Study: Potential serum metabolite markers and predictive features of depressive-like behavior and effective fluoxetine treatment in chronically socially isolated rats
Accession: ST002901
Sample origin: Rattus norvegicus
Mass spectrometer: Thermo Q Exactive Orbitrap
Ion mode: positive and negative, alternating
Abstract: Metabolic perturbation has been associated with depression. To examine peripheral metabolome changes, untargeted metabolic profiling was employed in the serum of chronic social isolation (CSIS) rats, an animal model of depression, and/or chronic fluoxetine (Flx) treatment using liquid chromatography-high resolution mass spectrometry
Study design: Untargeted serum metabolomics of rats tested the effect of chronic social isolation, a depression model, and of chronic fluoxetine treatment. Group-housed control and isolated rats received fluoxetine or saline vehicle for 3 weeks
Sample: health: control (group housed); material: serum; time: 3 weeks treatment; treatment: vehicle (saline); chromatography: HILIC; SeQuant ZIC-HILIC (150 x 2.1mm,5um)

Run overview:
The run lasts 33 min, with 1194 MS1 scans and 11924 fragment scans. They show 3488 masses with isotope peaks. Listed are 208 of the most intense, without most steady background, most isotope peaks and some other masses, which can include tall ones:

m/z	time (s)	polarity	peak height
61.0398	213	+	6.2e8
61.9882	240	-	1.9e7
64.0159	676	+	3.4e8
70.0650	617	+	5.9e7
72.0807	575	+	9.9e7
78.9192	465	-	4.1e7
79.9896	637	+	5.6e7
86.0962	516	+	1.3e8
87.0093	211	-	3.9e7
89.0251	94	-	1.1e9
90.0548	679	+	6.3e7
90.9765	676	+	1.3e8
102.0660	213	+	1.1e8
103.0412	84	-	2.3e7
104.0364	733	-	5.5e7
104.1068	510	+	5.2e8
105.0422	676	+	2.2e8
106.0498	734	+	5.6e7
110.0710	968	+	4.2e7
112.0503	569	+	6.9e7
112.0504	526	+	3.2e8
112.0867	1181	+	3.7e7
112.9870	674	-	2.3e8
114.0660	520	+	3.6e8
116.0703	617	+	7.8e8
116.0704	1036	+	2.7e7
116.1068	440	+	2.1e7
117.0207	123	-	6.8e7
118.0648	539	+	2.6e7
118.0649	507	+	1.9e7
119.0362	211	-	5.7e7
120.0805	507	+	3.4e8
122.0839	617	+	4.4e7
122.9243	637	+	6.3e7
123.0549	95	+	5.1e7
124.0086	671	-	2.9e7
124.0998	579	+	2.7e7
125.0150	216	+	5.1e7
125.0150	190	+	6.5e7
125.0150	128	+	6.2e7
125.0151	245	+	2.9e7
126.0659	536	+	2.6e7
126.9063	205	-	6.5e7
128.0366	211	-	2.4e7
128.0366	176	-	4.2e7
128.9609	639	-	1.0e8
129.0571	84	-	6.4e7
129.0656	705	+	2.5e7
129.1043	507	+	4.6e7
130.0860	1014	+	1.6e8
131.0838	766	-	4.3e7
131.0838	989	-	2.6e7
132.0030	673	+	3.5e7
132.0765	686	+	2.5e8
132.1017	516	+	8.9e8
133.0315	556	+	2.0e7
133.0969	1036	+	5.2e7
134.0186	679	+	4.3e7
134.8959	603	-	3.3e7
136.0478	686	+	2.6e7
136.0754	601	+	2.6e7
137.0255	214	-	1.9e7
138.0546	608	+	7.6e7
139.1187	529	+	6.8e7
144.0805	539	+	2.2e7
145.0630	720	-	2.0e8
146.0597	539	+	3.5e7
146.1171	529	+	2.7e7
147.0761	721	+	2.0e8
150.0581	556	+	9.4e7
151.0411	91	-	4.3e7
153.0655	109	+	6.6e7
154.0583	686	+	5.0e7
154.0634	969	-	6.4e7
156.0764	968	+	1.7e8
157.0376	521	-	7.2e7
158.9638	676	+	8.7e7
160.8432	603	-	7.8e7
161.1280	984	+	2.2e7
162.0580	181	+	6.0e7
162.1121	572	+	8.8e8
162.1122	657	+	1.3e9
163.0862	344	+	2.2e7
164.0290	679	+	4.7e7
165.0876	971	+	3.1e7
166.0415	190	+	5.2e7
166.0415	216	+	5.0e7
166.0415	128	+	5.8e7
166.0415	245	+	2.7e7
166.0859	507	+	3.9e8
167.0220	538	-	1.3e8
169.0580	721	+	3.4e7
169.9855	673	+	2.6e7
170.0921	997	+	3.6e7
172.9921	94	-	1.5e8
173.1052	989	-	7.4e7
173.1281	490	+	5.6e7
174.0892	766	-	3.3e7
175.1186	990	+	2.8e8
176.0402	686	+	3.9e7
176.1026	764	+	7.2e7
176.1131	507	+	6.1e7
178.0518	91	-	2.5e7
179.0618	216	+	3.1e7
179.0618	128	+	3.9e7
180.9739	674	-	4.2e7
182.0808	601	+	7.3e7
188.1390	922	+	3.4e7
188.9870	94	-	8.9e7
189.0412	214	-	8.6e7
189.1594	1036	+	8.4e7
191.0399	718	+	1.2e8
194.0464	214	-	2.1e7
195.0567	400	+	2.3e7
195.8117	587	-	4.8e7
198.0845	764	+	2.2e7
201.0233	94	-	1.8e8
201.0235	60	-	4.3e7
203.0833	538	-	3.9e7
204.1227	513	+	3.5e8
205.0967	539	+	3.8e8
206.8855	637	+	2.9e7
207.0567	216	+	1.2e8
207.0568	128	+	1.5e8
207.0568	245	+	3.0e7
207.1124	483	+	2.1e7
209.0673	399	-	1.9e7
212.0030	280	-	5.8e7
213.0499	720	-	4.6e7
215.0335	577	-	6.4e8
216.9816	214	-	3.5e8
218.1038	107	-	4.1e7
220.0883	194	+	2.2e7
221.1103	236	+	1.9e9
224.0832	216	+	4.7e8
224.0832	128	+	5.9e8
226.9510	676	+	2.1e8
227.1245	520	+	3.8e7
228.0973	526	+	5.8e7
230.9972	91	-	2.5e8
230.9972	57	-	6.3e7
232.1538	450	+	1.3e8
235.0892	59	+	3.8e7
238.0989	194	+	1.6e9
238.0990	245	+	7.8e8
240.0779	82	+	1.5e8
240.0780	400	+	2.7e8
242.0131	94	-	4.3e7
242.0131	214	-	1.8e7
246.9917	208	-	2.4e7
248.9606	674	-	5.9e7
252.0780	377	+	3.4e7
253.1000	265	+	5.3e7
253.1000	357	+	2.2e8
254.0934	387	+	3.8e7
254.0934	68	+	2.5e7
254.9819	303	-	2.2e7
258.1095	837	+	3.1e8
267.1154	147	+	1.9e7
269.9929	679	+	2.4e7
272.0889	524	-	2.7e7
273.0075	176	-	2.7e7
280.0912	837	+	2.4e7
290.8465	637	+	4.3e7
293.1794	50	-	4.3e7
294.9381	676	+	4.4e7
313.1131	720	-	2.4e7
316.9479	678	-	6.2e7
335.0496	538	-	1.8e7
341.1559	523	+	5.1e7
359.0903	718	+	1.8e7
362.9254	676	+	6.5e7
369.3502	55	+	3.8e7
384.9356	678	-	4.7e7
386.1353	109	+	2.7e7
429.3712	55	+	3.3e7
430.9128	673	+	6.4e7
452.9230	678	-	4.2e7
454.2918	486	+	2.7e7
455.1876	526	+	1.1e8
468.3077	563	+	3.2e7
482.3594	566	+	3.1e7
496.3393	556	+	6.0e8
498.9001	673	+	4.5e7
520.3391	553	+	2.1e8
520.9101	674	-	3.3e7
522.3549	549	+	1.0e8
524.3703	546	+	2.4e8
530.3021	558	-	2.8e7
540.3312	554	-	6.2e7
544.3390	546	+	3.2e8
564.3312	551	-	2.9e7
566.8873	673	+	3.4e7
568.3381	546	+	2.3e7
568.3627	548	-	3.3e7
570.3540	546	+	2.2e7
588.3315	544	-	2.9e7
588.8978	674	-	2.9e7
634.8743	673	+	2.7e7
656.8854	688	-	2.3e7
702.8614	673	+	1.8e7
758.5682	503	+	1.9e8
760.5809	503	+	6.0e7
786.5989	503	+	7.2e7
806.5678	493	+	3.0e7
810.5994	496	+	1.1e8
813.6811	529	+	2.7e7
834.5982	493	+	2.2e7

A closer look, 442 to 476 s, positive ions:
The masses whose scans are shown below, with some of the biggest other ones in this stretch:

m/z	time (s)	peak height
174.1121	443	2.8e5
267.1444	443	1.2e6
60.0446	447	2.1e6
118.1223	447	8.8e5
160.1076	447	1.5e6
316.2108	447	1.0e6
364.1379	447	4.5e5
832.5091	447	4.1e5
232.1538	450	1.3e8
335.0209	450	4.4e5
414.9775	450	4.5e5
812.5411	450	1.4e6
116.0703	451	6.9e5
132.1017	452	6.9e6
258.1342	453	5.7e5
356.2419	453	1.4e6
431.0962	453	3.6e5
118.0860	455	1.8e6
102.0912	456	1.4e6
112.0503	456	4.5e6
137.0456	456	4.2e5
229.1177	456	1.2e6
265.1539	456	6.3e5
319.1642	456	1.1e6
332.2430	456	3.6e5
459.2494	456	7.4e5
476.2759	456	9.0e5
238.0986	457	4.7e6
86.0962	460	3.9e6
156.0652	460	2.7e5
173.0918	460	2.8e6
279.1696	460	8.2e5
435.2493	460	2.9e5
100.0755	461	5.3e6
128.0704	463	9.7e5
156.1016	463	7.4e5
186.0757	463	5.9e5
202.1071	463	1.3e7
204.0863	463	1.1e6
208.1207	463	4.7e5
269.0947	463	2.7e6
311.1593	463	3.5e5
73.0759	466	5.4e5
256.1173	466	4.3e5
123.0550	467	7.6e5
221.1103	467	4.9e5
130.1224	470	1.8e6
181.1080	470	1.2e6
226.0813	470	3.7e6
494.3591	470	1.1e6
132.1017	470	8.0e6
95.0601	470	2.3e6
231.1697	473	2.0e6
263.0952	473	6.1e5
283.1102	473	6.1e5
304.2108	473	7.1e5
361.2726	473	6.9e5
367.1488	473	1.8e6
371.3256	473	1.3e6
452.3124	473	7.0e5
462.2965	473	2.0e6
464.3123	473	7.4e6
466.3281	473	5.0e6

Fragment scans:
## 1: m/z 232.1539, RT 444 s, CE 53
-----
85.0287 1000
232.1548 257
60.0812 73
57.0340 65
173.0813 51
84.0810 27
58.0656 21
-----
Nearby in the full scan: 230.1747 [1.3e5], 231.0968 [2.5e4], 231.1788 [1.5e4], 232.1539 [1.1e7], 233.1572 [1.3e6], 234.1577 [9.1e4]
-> Lipid CAR 4:0 (C11H22NO4, [M]+), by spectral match. The spectrum gives chain length, not branching or attachment site. (acylcarnitine).
Annotated peaks:
  57.0340 C3H5O+
  58.0656 C3H8N+
  60.0812 C3H10N+
  84.0810 C5H10N+
  85.0287 C4H5O2+
  173.0813 C8H13O4+ loss of C3H9N
  232.1548 precursor

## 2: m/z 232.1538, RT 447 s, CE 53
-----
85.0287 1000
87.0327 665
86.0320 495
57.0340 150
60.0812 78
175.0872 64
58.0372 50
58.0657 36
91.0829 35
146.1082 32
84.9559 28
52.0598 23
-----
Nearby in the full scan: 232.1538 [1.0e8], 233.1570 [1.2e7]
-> The ion is C11H22NO4+. Class: Fatty Acyls.
Annotated peaks:
  57.0340 C3H5O+
  60.0812 C3H10N+
  85.0287 C4H5O2+

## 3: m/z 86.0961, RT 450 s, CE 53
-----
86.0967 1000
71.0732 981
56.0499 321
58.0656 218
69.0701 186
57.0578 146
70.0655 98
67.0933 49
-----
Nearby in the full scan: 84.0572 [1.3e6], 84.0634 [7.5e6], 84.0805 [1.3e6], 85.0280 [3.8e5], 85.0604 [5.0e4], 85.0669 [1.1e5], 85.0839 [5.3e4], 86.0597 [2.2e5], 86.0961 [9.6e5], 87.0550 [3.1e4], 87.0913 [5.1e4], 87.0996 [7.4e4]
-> The ion is C5H12N+. Class: Organonitrogen compounds.
Annotated peaks:
  56.0499 C3H6N+ loss of C2H6
  58.0656 C3H8N+ loss of C2H4
  69.0701 C5H9+ loss of NH3
  70.0655 C4H8N+ loss of CH4
  86.0967 precursor

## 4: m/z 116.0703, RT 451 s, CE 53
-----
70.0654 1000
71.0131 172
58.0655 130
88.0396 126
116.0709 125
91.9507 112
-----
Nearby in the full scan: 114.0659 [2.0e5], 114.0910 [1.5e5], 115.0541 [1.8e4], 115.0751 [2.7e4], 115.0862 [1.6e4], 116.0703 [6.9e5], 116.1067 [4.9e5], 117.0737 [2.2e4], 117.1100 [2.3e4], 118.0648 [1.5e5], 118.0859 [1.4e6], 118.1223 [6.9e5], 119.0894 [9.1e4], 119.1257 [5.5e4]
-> Likely formula C5H9NO2 ([M+H]+, ion C5H10NO2+). Class: Carboxylic acids and derivatives.
Annotated peaks:
  58.0655 C3H8N+ loss of C2H2O2
  70.0654 C4H8N+ loss of CH2O2
  71.0131 C3H3O2+ loss of C2H7N
  88.0396 C3H6NO2+ loss of C2H4
  116.0709 precursor
Chance of each structure for C5H9NO2 [M+H]+:
  Proline, O=C(O)C1CCCN1: 0.40
  not listed: 0.60

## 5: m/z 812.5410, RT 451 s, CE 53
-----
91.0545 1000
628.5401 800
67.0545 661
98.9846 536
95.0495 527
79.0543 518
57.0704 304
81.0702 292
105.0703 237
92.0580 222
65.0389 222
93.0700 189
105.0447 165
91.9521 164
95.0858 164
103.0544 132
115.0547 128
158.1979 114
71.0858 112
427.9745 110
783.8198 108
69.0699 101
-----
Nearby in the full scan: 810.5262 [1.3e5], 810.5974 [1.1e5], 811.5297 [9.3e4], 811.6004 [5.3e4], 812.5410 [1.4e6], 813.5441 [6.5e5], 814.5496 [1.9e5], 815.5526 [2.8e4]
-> Not annotated.

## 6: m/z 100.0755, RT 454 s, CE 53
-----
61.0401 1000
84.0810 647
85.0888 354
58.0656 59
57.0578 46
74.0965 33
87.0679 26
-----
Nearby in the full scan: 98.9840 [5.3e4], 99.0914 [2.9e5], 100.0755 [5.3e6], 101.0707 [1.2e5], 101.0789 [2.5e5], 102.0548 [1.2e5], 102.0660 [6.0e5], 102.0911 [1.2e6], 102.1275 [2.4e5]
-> Best ion formula, uncertain: C5H10NO+. Some main peaks are unassigned, so the spectrum may be mixed.

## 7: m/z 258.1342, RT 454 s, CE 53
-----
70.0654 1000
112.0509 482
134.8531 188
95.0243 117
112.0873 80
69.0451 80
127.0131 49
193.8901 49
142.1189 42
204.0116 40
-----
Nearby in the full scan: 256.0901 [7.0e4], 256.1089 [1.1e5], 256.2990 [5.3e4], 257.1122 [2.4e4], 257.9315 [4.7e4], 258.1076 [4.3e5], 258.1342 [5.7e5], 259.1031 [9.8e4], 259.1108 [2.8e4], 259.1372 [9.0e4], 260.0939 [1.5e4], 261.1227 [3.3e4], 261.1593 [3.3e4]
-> No confident match or formula.

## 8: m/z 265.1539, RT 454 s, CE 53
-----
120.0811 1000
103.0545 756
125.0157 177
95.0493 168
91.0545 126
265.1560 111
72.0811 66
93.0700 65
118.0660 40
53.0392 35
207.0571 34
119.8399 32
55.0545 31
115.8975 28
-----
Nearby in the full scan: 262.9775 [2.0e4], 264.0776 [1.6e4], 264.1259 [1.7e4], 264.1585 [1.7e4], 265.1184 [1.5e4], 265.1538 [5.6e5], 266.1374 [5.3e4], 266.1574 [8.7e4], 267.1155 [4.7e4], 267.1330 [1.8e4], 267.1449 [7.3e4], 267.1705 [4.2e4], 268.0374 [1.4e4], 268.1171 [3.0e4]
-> The ion is C14H21N2O3+. Class: Carboxylic acids and derivatives.
Annotated peaks:
  72.0811 C4H10N+
  91.0545 C7H7+
  93.0700 C7H9+
  95.0493 C6H7O+
  103.0545 C8H7+
  118.0660 C8H8N+
  120.0811 C8H10N+
  265.1560 precursor

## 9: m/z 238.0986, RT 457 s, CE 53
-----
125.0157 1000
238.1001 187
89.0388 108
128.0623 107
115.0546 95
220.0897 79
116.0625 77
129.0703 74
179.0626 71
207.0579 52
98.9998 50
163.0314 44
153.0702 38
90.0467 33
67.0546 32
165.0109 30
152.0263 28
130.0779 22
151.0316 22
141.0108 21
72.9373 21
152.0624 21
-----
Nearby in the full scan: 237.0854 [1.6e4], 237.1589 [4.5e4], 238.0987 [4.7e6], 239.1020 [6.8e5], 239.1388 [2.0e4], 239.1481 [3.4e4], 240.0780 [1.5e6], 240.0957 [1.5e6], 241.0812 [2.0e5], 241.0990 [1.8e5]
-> [M+H]+, C13H16ClNO, CNC1(c2ccccc2Cl)CCCCC1=O, Ketamine [level 2]. Belongs to Benzenoids > Benzene and substituted derivatives.
Annotated peaks:
  67.0546 C5H7+
  89.0388 C7H5+
  98.9998 C5H4Cl+
  115.0546 C9H7+
  125.0157 C7H6Cl+ chlorobenzyl
  128.0623 C10H8+•
  129.0703 C10H9+
  141.0108 C7H6ClO+ loss of C6H11N
  151.0316 C9H8Cl+ loss of C4H9NO
  152.0263 C8H7ClN+ loss of C5H10O
  163.0314 C10H8Cl+ loss of C3H9NO
  165.0109 C9H6ClO+ loss of C4H11N
  238.1001 precursor

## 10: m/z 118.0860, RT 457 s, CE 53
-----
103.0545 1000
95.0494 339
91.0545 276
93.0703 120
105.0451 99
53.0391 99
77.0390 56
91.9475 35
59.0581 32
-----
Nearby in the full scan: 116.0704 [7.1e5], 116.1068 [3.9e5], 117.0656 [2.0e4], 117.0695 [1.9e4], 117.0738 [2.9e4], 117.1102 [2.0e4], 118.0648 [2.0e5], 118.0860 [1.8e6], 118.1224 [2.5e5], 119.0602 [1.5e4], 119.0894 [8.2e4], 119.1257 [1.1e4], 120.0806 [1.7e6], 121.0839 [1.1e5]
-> The ion is C5H12NO2+. Some main peaks are unassigned, so the spectrum may be mixed.

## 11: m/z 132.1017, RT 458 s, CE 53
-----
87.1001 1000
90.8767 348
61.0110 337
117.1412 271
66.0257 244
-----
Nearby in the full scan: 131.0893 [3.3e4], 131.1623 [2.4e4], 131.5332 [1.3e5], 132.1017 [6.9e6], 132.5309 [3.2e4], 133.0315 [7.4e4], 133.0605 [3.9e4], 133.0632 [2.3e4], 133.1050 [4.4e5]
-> The ion is C6H14NO2+. Some main peaks are unassigned, so the spectrum may be mixed.

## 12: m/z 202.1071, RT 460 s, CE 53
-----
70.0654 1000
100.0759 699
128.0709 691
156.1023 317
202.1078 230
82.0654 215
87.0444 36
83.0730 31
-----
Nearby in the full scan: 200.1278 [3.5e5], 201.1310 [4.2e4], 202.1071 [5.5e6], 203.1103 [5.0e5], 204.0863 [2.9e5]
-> The ion is C9H16NO4+. Class: Carboxylic acids and derivatives.
Annotated peaks:
  70.0654 C4H8N+
  82.0654 C5H8N+
  100.0759 C5H10NO+
  128.0709 C6H10NO2+ loss of C3H6O2
  156.1023 C8H14NO2+ loss of CH2O2
  202.1078 precursor

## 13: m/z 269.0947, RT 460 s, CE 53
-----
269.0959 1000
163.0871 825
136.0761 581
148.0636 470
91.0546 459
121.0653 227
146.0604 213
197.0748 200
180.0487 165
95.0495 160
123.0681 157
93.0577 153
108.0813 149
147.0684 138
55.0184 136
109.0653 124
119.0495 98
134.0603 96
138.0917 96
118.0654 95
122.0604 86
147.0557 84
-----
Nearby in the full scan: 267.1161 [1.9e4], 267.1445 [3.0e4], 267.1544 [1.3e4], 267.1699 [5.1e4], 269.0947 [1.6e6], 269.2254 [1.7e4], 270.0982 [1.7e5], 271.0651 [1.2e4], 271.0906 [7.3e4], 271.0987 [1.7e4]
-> Likely formula C12H16N2O3S ([M+H]+, ion C12H17N2O3S+). Class: Benzene and substituted derivatives.
Annotated peaks:
  55.0184 C3H3O+
  91.0546 C7H7+
  95.0495 C6H7O+
  108.0813 C7H10N+
  109.0653 C7H9O+
  118.0654 C8H8N+
  119.0495 C8H7O+
  121.0653 C8H9O+
  122.0604 C7H8NO+
  123.0681 C7H9NO+•
  134.0603 C8H8NO+
  136.0761 C8H10NO+
  138.0917 C8H12NO+
  146.0604 C9H8NO+
  147.0557 C8H7N2O+
  147.0684 C9H9NO+•
  148.0636 C8H8N2O+•
  163.0871 C9H11N2O+
  180.0487 C9H10NOS+ loss of C3H7NO2
  197.0748 C9H13N2OS+ loss of C3H4O2
  269.0959 precursor

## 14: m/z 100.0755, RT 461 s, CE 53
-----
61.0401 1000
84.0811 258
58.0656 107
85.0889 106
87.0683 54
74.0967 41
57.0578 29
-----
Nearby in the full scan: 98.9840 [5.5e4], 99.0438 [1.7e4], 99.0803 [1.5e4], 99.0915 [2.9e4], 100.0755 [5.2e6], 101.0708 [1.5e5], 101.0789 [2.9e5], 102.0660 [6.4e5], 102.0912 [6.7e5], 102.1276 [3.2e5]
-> Best ion formula, uncertain: C5H10NO+. Some main peaks are unassigned, so the spectrum may be mixed.

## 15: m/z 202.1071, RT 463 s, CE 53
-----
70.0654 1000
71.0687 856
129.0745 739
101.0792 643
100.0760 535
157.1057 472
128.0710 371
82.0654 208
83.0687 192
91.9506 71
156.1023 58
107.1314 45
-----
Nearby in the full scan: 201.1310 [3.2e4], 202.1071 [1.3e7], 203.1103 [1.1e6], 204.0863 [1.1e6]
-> Likely formula C9H15NO4 ([M+H]+, ion C9H16NO4+). Some main peaks are unassigned, so the spectrum may be mixed.

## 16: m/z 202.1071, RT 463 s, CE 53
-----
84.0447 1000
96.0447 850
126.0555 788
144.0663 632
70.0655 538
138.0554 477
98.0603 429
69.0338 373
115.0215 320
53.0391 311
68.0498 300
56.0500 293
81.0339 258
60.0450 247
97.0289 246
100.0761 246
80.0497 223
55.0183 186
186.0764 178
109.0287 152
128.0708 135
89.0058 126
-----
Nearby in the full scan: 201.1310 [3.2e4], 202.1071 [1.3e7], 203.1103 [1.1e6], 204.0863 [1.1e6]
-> The ion is C9H16NO4+.
Annotated peaks:
  53.0391 C4H5+
  55.0183 C3H3O+
  56.0500 C3H6N+
  60.0450 C2H6NO+
  68.0498 C4H6N+
  69.0338 C4H5O+
  70.0655 C4H8N+
  80.0497 C5H6N+
  81.0339 C5H5O+
  84.0447 C4H6NO+
  96.0447 C5H6NO+
  97.0289 C5H5O2+
  98.0603 C5H8NO+
  100.0761 C5H10NO+
  109.0287 C6H5O2+
  126.0555 C6H8NO2+ loss of C3H8O2
  128.0708 C6H10NO2+ loss of C3H6O2
  138.0554 C7H8NO2+
  144.0663 C6H10NO3+ loss of C3H6O
  186.0764 C8H12NO4+ loss of CH4

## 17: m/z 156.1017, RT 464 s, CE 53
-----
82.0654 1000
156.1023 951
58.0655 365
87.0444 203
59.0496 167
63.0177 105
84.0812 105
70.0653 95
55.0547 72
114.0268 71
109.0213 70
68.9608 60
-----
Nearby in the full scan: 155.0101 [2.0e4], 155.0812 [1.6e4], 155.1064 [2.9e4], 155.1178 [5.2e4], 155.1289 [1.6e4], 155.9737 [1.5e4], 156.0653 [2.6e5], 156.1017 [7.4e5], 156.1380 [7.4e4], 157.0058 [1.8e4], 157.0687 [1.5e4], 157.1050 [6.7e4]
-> Elutes with scan 12, which has this ion among its fragments, so it may be a piece formed before the scan. Without that clue: The ion is C8H14NO2+. Possibly formed in the source.
Annotated peaks:
  55.0547 C4H7+
  58.0655 C3H8N+ loss of C5H6O2
  59.0496 C3H7O+ loss of C5H7NO
  70.0653 C4H8N+ loss of C4H6O2
  82.0654 C5H8N+ loss of C3H6O2
  84.0812 C5H10N+ loss of C3H4O2
  87.0444 C4H7O2+ loss of C4H7N
  156.1023 precursor

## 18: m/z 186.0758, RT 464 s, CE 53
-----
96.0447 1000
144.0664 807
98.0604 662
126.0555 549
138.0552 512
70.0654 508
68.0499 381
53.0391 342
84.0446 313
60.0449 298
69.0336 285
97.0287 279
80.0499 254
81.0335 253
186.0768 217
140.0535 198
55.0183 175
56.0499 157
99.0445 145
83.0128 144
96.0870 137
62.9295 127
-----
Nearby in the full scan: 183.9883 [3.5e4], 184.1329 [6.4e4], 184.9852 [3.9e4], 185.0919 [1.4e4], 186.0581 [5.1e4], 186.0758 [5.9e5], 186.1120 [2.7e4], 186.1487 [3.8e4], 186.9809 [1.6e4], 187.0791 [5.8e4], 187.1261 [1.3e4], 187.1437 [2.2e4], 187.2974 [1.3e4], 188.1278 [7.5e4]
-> Comes out with scan 16, which has this ion among its fragments, so it may be a piece broken off in the ion source. From this scan alone: The ion is C8H12NO4+.
Annotated peaks:
  53.0391 C4H5+
  55.0183 C3H3O+
  56.0499 C3H6N+
  60.0449 C2H6NO+
  68.0499 C4H6N+
  69.0336 C4H5O+
  70.0654 C4H8N+
  80.0499 C5H6N+
  81.0335 C5H5O+
  83.0128 C4H3O2+
  84.0446 C4H6NO+
  96.0447 C5H6NO+ loss of C3H6O3
  97.0287 C5H5O2+ loss of C3H7NO2
  98.0604 C5H8NO+ loss of C3H4O3
  99.0445 C5H7O2+ loss of C3H5NO2
  126.0555 C6H8NO2+ loss of C2H4O2
  138.0552 C7H8NO2+ loss of CH4O2
  144.0664 C6H10NO3+ loss of C2H2O
  186.0768 precursor

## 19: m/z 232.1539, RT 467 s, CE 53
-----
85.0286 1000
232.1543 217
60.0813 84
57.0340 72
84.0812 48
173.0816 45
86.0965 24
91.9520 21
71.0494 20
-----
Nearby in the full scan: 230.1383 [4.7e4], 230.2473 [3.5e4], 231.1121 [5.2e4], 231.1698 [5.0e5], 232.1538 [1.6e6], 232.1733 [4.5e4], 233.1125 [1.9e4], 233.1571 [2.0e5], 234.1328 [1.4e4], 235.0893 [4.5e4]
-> Lipid CAR 4:0 (C11H22NO4, [M]+), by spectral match. Branching and the place of the chain on the backbone are not determined. Class: acylcarnitine.
Annotated peaks:
  57.0340 C3H5O+
  60.0813 C3H10N+
  71.0494 C4H7O+
  84.0812 C5H10N+
  85.0286 C4H5O2+
  173.0816 C8H13O4+ loss of C3H9N
  232.1543 precursor

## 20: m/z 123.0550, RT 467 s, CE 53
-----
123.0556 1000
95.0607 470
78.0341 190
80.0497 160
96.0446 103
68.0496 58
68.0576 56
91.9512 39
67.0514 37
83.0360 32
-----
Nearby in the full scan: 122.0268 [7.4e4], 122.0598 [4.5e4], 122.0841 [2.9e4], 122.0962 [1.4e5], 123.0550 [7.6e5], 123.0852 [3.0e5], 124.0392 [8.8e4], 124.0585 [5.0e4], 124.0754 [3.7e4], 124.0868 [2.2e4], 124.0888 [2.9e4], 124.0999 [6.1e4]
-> Likely formula C6H6N2O ([M+H]+, ion C6H7N2O+).
Annotated peaks:
  68.0496 C4H6N+ loss of C2HNO
  78.0341 C5H4N+ loss of CH3NO
  80.0497 C5H6N+ loss of HNCO
  95.0607 C5H7N2+ loss of CO
  96.0446 C5H6NO+ loss of HCN
  123.0556 precursor
Chance of each structure for C6H6N2O [M+H]+:
  Nicotinamide, NC(=O)c1cccnc1: 0.07
  2-amino-4-iminocyclohexa-2,5-dien-1-one, N=C1C=CC(=O)C(N)=C1: 0.06
  Isonicotinamide, NC(=O)c1ccncc1: 0.06
  4,5-dihydro-1H-pyrrolo[3,4-b]pyrrol-6-one, O=C1NCc2cc[nH]c21: 0.03
  not listed: 0.78

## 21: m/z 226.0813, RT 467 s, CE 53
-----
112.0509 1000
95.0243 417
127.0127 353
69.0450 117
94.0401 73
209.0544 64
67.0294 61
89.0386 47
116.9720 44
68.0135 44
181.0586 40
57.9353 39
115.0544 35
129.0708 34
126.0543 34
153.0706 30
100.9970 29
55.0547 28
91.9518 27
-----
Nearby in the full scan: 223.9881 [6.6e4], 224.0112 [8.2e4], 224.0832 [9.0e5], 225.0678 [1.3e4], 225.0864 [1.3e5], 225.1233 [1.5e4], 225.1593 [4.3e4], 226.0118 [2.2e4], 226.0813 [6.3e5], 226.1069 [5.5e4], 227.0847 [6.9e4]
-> The ion is C9H12N3O4+.
Annotated peaks:
  67.0294 C3H3N2+
  68.0135 C3H2NO+
  69.0450 C3H5N2+
  89.0386 C7H5+
  94.0401 C4H4N3+
  95.0243 C4H3N2O+
  112.0509 C4H6N3O+
Chance of each structure for C9H11N3O4 [M+H]+:
  3'-deoxy-3',4'-didehydro-cytidine, Nc1ccn(C2OC(CO)=CC2O)c(=O)n1: 0.16
  Ancitabine, N=c1ccn2c(n1)OC1C(O)C(CO)OC12: 0.15
  Nc1ccn(C2CC(O)C(C=O)O2)c(=O)n1: 0.11
  not listed: 0.58

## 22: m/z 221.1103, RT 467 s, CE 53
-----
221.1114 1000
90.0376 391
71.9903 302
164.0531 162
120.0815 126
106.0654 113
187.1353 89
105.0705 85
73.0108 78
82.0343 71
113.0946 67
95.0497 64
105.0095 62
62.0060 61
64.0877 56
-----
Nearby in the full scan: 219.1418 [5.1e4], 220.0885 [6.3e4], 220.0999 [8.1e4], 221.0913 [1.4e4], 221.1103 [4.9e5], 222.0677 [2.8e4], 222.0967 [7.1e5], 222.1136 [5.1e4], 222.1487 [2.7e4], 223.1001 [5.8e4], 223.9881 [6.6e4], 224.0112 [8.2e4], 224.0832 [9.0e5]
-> Xylazine, Cc1cccc(C)c1NC1=NCCCS1 or a close isomer (C12H16N2S, [M+H]+). Class: Benzene and substituted derivatives.
Annotated peaks:
  62.0060 CH4NS+
  71.9903 C2H2NS+
  73.0108 C3H5S+
  90.0376 C3H8NS+
  105.0705 C8H9+
  106.0654 C7H8N+
  120.0815 C8H10N+
  164.0531 C9H10NS+ loss of C3H7N
  221.1114 precursor
Chance of each structure for C12H16N2S [M+H]+:
  Xylazine, Cc1cccc(C)c1NC1=NCCCS1: 0.47
  not listed: 0.53

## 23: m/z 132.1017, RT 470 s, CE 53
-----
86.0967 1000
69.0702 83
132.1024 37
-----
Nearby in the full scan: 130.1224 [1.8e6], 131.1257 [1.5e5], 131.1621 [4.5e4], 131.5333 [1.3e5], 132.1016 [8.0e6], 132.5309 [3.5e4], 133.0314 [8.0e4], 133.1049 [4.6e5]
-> C6H13NO2, [M+H]+: Leucine or an isomer (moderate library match). CC(C)CC(N)C(=O)O. (Organic acids and derivatives / Carboxylic acids and derivatives).
Annotated peaks:
  69.0702 C5H9+ loss of CH5NO2
  86.0967 C5H12N+ loss of CH2O2
  132.1024 precursor

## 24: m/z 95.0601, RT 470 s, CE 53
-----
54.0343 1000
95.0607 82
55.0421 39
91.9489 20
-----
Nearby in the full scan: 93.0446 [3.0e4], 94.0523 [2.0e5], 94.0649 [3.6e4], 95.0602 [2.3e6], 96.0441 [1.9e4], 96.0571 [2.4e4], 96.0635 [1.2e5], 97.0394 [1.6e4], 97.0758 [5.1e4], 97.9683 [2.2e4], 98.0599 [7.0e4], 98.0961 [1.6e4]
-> The ion is C5H7N2+.
Annotated peaks:
  54.0343 C3H4N+ loss of C2H3N
  95.0607 precursor

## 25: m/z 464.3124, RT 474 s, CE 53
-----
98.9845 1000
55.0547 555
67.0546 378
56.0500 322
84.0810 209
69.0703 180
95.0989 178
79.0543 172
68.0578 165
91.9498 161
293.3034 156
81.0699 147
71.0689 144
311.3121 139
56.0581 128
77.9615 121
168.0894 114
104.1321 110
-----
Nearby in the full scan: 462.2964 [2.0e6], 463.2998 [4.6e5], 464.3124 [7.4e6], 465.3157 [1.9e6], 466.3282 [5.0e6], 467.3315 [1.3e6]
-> Best ion formula, uncertain: C23H47NO6P+. Another ion of the same compound would help confirm this.
Annotated peaks:
  55.0547 C4H7+
  56.0500 C3H6N+
  67.0546 C5H7+
  69.0703 C5H9+
  79.0543 C6H7+
  81.0699 C6H9+
  84.0810 C5H10N+
  98.9845 H4O4P+

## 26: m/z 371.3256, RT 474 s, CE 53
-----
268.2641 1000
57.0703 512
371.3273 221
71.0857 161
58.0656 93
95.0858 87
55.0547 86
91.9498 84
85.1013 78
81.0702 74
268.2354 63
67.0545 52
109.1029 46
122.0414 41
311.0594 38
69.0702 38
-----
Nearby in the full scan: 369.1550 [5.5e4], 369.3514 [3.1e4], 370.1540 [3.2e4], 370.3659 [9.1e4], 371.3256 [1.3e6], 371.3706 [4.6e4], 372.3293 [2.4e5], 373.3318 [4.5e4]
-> Level 2: Myristamidopropyl betaine | C21H43N2O3 | [M]+ | C(CCNC(=O)CCCCCCCCCCCCC)[N+](C)(C)CC(=O)O Branching and double-bond position are not determined by this spectrum.
Annotated peaks:
  57.0703 C4H9+
  67.0545 C5H7+
  69.0702 C5H9+
  71.0857 C5H11+
  81.0702 C6H9+
  85.1013 C6H13+
  95.0858 C7H11+
  268.2641 C17H34NO+
  371.3273 precursor

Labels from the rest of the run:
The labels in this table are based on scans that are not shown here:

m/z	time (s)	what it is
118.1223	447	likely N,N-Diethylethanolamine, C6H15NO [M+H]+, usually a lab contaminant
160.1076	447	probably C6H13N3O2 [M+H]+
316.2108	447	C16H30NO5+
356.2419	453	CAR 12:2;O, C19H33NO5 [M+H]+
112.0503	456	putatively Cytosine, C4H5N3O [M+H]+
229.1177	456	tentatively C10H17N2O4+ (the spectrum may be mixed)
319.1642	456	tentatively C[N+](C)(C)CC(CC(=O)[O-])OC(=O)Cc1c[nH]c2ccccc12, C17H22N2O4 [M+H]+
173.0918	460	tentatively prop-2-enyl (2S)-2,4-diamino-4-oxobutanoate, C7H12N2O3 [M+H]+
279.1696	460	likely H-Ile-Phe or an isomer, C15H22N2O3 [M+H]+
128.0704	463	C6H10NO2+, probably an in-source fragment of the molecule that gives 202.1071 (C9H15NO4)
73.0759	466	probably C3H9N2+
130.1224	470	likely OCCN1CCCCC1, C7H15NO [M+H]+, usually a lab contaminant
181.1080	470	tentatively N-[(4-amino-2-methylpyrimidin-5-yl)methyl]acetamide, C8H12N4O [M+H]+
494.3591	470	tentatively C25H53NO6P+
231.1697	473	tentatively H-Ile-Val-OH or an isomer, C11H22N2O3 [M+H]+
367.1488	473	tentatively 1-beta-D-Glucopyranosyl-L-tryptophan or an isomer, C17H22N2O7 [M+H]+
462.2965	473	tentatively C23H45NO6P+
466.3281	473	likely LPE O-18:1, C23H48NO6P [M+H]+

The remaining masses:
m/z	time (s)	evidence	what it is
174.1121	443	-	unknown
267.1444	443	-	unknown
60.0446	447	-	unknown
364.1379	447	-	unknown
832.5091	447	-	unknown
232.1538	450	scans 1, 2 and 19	putatively CAR 4:0, C11H22NO4 [M]+
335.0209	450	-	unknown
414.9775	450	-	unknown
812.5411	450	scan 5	unknown
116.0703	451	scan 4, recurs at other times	probably C5H9NO2 [M+H]+ (perhaps background, or a peak's tail)
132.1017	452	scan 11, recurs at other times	probably C6H14NO2+ (the spectrum may be mixed) (perhaps background, or a peak's tail)
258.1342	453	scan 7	unknown
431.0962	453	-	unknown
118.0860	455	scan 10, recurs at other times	probably C5H12NO2+ (the spectrum may be mixed) (perhaps background, or a peak's tail)
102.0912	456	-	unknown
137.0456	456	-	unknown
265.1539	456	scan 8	C14H21N2O3+
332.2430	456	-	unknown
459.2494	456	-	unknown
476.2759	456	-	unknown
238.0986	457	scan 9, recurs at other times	putatively Ketamine, C13H16ClNO [M+H]+ (perhaps background, or a peak's tail)
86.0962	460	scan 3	C5H12N+
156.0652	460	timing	probably [M+H-NH3]+ of the molecule that gives 173.0918 (tentatively prop-2-enyl (2S)-2,4-diamino-4-oxobutanoate)
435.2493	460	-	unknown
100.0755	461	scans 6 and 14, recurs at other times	tentatively C5H10NO+ (the spectrum may be mixed) (perhaps background, or a peak's tail)
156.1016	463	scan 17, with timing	C8H14NO2+, probably an in-source fragment of the molecule that gives 202.1071 (C9H15NO4)
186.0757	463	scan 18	C8H12NO4+
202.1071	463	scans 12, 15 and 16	probably C9H15NO4 [M+H]+ (the spectrum may be mixed)
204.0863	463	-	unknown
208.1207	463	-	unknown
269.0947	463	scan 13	probably C12H16N2O3S [M+H]+
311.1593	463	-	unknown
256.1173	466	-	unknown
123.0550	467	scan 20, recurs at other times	probably C6H6N2O [M+H]+ (perhaps background, or a peak's tail)
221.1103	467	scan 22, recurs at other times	Xylazine or an isomer, C12H16N2S [M+H]+ (perhaps background, or a peak's tail)
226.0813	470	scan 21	C9H12N3O4+
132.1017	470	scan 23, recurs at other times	tentatively Leucine or an isomer, C6H13NO2 [M+H]+ (perhaps background, or a peak's tail)
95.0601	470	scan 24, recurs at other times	C5H7N2+ (perhaps background, or a peak's tail)
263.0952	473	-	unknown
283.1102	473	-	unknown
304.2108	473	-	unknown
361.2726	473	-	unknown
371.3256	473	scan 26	putatively Myristamidopropyl betaine or an isomer, C21H43N2O3 [M]+, usually a lab contaminant
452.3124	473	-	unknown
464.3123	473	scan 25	tentatively C23H47NO6P+

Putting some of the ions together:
- At 460 s, 2 masses probably come from one molecule, tentatively prop-2-enyl (2S)-2,4-diamino-4-oxobutanoate (C7H12N2O3): 173.0918 [M+H]+ and 156.0652 [M+H-NH3]+.
- At 463 s, 3 masses probably come from one molecule, C9H15NO4: 202.1071 [M+H]+, 128.0704 fragment and 156.1016 fragment.